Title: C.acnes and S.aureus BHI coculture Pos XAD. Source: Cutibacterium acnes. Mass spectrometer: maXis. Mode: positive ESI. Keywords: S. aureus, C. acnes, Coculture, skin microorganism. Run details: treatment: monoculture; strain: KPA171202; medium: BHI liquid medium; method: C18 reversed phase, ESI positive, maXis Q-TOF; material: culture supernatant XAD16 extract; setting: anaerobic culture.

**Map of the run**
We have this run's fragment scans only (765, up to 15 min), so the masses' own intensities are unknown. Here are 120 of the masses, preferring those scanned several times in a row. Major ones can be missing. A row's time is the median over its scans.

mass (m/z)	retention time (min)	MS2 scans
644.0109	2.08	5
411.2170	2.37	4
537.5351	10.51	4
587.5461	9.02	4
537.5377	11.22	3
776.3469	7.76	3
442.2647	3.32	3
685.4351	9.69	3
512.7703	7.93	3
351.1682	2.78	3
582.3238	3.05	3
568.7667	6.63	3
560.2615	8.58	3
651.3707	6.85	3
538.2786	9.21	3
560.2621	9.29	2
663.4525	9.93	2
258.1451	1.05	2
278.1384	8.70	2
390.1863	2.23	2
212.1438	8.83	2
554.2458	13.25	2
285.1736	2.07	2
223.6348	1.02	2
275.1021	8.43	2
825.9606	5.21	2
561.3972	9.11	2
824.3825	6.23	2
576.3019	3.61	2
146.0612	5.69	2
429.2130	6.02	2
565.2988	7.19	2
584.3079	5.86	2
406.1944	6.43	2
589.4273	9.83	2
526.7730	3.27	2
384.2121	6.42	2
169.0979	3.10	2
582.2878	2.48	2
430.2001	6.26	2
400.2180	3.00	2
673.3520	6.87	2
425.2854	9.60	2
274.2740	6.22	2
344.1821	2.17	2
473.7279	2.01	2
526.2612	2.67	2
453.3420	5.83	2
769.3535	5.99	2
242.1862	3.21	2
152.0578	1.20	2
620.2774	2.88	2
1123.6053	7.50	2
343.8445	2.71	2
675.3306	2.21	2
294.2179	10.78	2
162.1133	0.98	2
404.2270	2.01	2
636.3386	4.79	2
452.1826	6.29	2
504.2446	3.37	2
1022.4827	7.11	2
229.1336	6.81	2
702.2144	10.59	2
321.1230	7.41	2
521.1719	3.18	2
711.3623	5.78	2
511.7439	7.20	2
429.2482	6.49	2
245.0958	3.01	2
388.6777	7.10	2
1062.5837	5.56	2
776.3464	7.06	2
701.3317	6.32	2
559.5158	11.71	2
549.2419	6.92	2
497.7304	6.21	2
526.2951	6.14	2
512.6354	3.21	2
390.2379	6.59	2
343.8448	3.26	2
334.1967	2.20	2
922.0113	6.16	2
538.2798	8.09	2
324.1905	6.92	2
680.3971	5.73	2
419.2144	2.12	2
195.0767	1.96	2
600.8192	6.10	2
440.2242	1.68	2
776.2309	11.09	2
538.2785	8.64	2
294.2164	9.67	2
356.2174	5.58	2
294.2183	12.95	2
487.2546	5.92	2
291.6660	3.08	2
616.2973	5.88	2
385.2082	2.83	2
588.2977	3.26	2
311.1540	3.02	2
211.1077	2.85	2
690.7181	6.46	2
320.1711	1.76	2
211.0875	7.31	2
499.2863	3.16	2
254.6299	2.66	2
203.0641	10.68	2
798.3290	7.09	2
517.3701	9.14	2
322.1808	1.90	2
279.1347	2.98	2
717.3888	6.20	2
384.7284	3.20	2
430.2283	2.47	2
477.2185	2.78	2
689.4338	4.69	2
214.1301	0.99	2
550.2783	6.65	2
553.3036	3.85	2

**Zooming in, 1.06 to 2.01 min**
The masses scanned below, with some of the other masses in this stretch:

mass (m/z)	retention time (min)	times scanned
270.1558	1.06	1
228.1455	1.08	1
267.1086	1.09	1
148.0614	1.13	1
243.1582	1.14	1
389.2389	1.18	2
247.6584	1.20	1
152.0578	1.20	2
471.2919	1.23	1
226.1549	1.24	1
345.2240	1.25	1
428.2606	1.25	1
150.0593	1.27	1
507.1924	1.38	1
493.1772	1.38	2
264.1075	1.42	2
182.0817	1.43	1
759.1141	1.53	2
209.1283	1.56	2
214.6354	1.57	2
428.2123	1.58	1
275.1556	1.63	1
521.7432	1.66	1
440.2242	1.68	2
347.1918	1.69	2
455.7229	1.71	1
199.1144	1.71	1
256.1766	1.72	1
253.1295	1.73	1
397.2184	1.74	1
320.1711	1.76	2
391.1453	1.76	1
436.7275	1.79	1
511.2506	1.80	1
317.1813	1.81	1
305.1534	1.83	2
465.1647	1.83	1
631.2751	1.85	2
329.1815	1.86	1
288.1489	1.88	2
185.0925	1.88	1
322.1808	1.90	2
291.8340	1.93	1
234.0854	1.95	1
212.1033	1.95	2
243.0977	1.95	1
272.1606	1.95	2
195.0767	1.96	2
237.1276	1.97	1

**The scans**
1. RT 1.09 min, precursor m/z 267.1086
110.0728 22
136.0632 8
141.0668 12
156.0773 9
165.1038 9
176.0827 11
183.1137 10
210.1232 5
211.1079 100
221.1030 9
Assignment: Likely formula C11H14N4O4 ([M+H]+, ion C11H15N4O4+). Likely class: Carboxylic acids and derivatives.
Candidates for C11H14N4O4 [M+H]+, with the chance of each: 0.22 O=C1CCC(C(=O)NC(Cc2cnc[nH]2)C(=O)O)N1 | 0.78 none of these
Peak formulas, by exact mass: 141.0668: C6H9N2O2+ | 156.0773: C6H10N3O2+ | 165.1038: C9H13N2O+ | 176.0827: C9H10N3O+ loss of C2H5NO3 | 183.1137: C9H15N2O2+ loss of C2N2O2 | 211.1079: C10H15N2O3+ loss of CN2O | 221.1030: C10H13N4O2+ loss of CH2O2

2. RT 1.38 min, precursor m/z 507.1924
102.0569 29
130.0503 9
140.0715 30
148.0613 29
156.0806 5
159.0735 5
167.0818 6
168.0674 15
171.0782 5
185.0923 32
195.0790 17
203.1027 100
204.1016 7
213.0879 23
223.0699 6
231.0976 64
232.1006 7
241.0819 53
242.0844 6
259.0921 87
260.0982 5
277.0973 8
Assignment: Likely formula C19H30N4O12 ([M+H]+, ion C19H31N4O12+).
Candidates for C19H30N4O12 [M+H]+, with the chance of each: 0.11 CC(O)C(N)C(=O)NC(CCC(=O)O)C(=O)NC(CCC(=O)O)C(=O)NC(CCC(=O)O)C(=O)O (in silico) | 0.89 none of these
Peak formulas, by exact mass: 130.0503: C5H8NO3+ | 140.0715: C7H10NO2+ | 148.0613: C5H10NO4+ | 156.0806: C11H10N+ | 167.0818: C8H11N2O2+ | 168.0674: C8H10NO3+ | 171.0782: C7H11N2O3+ | 185.0923: C8H13N2O3+ | 195.0790: C12H9N3+• | 203.1027: C8H15N2O4+ | 213.0879: C9H13N2O4+ | 231.0976: C9H15N2O5+ | 241.0819: C10H13N2O5+ | 259.0921: C10H15N2O6+ | 277.0973: C17H13N2O2+

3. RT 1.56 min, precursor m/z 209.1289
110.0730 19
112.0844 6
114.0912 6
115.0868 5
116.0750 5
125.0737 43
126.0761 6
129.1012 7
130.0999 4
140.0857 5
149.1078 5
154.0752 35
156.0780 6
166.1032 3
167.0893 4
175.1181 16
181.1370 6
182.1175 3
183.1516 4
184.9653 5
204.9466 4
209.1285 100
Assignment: Best ion formula, uncertain: C11H17N2O2+. This scan alone may not settle the call.

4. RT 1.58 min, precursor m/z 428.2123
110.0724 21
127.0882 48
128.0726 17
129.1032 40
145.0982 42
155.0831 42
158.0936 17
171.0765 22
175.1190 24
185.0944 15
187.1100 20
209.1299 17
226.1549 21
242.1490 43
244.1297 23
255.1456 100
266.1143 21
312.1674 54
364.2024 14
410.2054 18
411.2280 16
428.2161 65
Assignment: Losses from the precursor: H2O to 410.2054. Small ions: 129.1032 C6H13N2O+. No confident formula. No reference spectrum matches.

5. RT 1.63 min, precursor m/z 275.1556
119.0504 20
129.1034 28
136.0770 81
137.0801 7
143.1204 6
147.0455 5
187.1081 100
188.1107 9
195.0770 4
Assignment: Small ions: 129.1034 C6H13N2O+. No confident formula. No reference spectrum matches.

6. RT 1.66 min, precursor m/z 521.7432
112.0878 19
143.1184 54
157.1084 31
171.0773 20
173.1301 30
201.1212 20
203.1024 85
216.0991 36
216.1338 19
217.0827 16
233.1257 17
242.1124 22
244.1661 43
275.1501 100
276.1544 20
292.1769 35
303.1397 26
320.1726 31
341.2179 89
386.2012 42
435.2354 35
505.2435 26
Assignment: Small ions: 157.1084 C6H13N4O+. No confident formula. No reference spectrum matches.

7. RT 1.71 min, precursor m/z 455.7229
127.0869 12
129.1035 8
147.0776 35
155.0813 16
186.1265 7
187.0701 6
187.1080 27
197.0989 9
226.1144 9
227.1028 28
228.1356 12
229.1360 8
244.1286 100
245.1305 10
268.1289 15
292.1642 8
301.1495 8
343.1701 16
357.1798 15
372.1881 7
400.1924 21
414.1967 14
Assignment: Small ions: 129.1035 C6H13N2O+. No confident formula. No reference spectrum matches.

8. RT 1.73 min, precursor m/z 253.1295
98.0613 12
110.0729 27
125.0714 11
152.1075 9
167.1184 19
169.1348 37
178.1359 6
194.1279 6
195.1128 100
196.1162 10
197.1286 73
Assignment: [M+H]+ of C11H16N4O3; a weak lead is Pro-His, O=C(O)C(Cc1cnc[nH]1)NC(=O)C1CCCN1 or something close to it. Likely class: Carboxylic acids and derivatives.
Candidates for C11H16N4O3 [M+H]+, with the chance of each: 0.39 Pro-His, O=C(O)C(Cc1cnc[nH]1)NC(=O)C1CCCN1 | 0.06 Histidylproline, NC(Cc1c[nH]cn1)C(=O)N1CCCC1C(=O)O | 0.55 none of these
Peak formulas, by exact mass: 98.0613: C5H8NO+ | 125.0714: C6H9N2O+ | 152.1075: C9H14NO+ | 167.1184: C9H15N2O+ loss of C2H2N2O2 | 169.1348: C9H17N2O+ loss of C2N2O2 | 195.1128: C10H15N2O2+ loss of CH2N2O | 197.1286: C10H17N2O2+ loss of CN2O

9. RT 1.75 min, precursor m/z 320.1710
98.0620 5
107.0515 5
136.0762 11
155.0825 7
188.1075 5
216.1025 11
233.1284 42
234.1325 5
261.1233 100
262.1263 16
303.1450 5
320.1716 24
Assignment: [M+H]+ of C15H21N5O3; a weak lead is N=C(N)NCCCC1NC(=O)C(Cc2ccc(O)cc2)NC1=O or something close to it.
Peak formulas, by exact mass: 136.0762: C8H10NO+ | 155.0825: C7H11N2O2+ | 188.1075: C12H14NO+ | 216.1025: C13H14NO2+ | 303.1450: C15H19N4O3+ loss of NH3 | 320.1716: C15H22N5O3+ precursor

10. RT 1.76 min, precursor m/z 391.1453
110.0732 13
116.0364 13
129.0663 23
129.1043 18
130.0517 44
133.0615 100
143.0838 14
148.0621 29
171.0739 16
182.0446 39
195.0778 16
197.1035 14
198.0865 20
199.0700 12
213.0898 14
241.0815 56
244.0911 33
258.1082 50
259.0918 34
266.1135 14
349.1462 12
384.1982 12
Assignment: [M+H]+ of C14H22N4O9; a weak lead is Glu-Glu-Asn, NC(=O)CC(NC(=O)C(CCC(=O)O)NC(=O)C(N)CCC(=O)O)C(=O)O or something close to it.
Peak formulas, by exact mass: 116.0364: C7H4N2+• | 129.0663: C5H9N2O2+ | 133.0615: C4H9N2O3+ | 148.0621: C5H10NO4+ | 195.0778: C9H11N2O3+ | 213.0898: C12H11N3O+• | 241.0815: C10H13N2O5+ | 258.1082: C10H16N3O5+ | 266.1135: C12H16N3O4+

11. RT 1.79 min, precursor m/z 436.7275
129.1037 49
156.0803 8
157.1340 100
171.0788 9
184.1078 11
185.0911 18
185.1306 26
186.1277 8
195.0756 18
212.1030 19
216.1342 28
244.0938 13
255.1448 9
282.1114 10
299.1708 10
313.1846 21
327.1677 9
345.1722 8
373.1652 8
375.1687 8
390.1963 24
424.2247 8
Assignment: Small ions: 129.1037 C6H13N2O+. No confident formula. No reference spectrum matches.

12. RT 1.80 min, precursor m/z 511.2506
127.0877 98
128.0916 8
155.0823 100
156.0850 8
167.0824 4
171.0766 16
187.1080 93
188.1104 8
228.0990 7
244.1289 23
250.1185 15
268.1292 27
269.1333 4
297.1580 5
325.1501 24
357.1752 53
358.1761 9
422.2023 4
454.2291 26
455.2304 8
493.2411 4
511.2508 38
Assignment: [M+H]+ of C22H34N6O8; a weak lead is CC(NC(=O)C1CCCN1C(=O)CNC(=O)C1CC(O)CN1C(=O)C1CCCN1C(=O)CN)C(=O)O or something close to it. Likely class: Polypeptides.
Peak formulas, by exact mass: 127.0877: C6H11N2O+ | 155.0823: C7H11N2O2+ | 167.0824: C8H11N2O2+ | 171.0766: C7H11N2O3+ | 187.1080: C8H15N2O3+ | 228.0990: C9H14N3O4+ | 297.1580: C13H21N4O4+ | 357.1752: C10H25N6O8+ | 454.2291: C20H32N5O7+ loss of C2H3NO | 493.2411: C22H33N6O7+ loss of H2O | 511.2508: C22H35N6O8+ precursor

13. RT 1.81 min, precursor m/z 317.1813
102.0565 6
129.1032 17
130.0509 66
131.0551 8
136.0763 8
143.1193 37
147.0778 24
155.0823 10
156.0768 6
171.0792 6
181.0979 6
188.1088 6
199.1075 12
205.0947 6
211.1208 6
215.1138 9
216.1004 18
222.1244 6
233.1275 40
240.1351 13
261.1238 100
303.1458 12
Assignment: Likely formula C13H24N4O5 ([M+H]+, ion C13H25N4O5+).
Peak formulas, by exact mass: 102.0565: C4H8NO2+ | 129.1032: C6H13N2O+ | 130.0509: C5H8NO3+ | 136.0763: C8H10NO+ | 143.1193: C7H15N2O+ | 147.0778: C5H11N2O3+ | 155.0823: C7H11N2O2+ | 156.0768: C6H10N3O2+ | 181.0979: C9H13N2O2+ | 188.1088: C12H14NO+ | 199.1075: C9H15N2O3+ | 205.0947: C6H13N4O4+ | 211.1208: C9H15N4O2+ | 215.1138: C8H15N4O3+ | 222.1244: C11H16N3O2+ | 240.1351: C11H18N3O3+ loss of C2H7NO2

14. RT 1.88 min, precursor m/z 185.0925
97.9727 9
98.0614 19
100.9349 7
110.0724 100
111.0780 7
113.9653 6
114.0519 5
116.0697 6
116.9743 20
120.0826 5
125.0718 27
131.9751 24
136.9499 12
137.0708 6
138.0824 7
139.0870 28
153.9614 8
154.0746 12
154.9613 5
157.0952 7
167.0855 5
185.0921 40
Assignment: Best ion formula, uncertain: C8H13N2O3+.
Peak formulas, by exact mass: 98.0614: C5H8NO+ loss of C3H5NO2 | 125.0718: C6H9N2O+ loss of C2H4O2 | 137.0708: C7H9N2O+ loss of CH4O2 | 139.0870: C7H11N2O+ loss of CH2O2 | 154.0746: C7H10N2O2+• | 185.0921: C8H13N2O3+ precursor

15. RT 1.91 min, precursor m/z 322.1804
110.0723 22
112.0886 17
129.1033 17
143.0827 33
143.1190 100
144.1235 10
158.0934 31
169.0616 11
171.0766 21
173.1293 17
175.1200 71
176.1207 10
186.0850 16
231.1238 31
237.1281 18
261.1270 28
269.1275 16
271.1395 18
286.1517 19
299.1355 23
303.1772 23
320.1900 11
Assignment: Small ions: 143.1190 C7H15N2O+, 129.1033 C6H13N2O+. No confident formula. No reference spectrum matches.

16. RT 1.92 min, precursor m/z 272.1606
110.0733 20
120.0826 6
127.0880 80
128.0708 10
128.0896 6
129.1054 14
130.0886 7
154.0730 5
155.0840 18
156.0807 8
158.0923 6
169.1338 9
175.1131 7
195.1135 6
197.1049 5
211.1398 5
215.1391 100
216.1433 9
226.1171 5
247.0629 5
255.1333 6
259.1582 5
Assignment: [M+H]+ of C12H21N3O4; a weak lead is Gly-Pro-Val, CC(C)C(NC(=O)C1CCCN1C(=O)CN)C(=O)O or something close to it.
Peak formulas, by exact mass: 127.0880: C6H11N2O+ | 128.0708: C6H10NO2+ | 156.0807: C11H10N+ | 158.0923: C6H12N3O2+ | 169.1338: C9H17N2O+ | 195.1135: C10H15N2O2+ loss of C2H7NO2 | 215.1391: C10H19N2O3+ loss of C2H3NO

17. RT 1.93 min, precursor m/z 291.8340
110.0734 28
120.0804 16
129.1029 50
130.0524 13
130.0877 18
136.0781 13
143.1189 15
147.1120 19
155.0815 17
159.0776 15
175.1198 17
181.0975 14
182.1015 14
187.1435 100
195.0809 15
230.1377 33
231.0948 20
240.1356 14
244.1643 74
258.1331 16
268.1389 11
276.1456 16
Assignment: No confident formula. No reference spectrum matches.

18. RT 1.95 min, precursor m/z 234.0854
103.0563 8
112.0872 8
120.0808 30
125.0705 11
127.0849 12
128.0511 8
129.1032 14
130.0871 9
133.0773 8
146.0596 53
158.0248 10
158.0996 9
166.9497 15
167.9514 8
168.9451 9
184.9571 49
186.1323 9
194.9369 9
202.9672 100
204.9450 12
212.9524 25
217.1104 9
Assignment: Reads as inorganic or metal-containing ion. This scan alone may not settle the call.

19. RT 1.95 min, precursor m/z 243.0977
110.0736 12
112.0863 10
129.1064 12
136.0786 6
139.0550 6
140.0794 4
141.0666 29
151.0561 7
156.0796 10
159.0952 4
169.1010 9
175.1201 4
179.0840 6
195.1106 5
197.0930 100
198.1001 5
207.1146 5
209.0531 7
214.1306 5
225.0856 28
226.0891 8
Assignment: Likely formula C10H14N2O5 ([M+H]+, ion C10H15N2O5+). Likely class: Carboxylic acids and derivatives.
Peak formulas, by exact mass: 141.0666: C6H9N2O2+ | 197.0930: C9H13N2O3+ loss of CH2O2

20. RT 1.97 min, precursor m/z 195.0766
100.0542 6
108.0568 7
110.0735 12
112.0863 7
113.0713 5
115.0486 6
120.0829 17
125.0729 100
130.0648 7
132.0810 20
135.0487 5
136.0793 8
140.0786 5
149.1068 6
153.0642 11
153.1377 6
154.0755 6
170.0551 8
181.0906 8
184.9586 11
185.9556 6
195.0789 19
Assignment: Best ion formula, uncertain: C9H11N2O3+. This scan alone may not settle the call. Some main peaks are unassigned, so the spectrum may be mixed.

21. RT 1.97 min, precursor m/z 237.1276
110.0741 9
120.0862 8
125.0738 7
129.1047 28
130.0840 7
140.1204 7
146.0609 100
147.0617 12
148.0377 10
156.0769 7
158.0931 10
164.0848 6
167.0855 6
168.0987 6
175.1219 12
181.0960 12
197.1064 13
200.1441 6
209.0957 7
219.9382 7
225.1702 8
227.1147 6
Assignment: Best ion formula, uncertain: C17H17O+. The call may need more than this one scan. Some main peaks are unassigned, so the spectrum may be mixed.

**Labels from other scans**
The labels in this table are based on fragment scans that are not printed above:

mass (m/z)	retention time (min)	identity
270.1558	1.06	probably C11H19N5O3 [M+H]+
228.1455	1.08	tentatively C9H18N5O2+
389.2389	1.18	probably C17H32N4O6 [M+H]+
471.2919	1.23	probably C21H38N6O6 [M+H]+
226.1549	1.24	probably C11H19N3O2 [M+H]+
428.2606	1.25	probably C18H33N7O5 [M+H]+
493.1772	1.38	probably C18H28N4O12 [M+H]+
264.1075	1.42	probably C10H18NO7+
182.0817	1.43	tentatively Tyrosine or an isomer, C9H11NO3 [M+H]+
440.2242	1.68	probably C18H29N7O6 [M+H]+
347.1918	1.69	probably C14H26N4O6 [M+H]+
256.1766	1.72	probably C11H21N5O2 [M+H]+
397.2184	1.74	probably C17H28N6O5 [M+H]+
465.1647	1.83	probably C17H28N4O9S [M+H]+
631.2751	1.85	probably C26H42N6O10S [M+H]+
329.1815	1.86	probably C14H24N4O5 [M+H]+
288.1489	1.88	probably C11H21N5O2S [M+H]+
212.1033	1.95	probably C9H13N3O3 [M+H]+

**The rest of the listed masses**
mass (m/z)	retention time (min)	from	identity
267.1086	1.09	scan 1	probably C11H14N4O4 [M+H]+
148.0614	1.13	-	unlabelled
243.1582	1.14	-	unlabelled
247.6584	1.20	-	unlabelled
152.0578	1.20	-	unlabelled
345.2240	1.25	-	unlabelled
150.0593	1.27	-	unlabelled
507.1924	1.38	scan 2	probably C19H30N4O12 [M+H]+
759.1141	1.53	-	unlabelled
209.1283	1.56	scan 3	tentatively C11H17N2O2+
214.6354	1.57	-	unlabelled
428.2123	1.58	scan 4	unlabelled
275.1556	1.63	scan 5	unlabelled
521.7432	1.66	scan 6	unlabelled
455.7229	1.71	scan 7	unlabelled
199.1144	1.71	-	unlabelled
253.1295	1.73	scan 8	tentatively Pro-His or an isomer, C11H16N4O3 [M+H]+
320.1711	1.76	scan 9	tentatively N=C(N)NCCCC1NC(=O)C(Cc2ccc(O)cc2)NC1=O or an isomer, C15H21N5O3 [M+H]+
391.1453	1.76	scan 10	tentatively Glu-Glu-Asn or an isomer, C14H22N4O9 [M+H]+
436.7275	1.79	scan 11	unlabelled
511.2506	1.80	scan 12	tentatively CC(NC(=O)C1CCCN1C(=O)CNC(=O)C1CC(O)CN1C(=O)C1CCCN1C(=O)CN)C(=O)O or an isomer, C22H34N6O8 [M+H]+
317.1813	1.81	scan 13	probably C13H24N4O5 [M+H]+
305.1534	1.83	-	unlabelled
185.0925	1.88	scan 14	tentatively C8H13N2O3+
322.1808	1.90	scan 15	unlabelled
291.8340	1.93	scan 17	unlabelled
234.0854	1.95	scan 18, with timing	probably [M+Na]+ of the molecule that gives 212.1033 (C9H13N3O3)
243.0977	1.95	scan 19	probably C10H14N2O5 [M+H]+
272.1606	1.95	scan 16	tentatively Gly-Pro-Val or an isomer, C12H21N3O4 [M+H]+
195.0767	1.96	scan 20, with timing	probably [M+H-NH3]+ of the molecule that gives 212.1033 (C9H13N3O3)
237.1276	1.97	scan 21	tentatively C17H17O+ (the spectrum may be mixed)

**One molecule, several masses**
- At 1.95 min, 3 masses probably come from one molecule, C9H13N3O3: 212.1033 [M+H]+, 234.0854 [M+Na]+ and 195.0767 [M+H-NH3]+.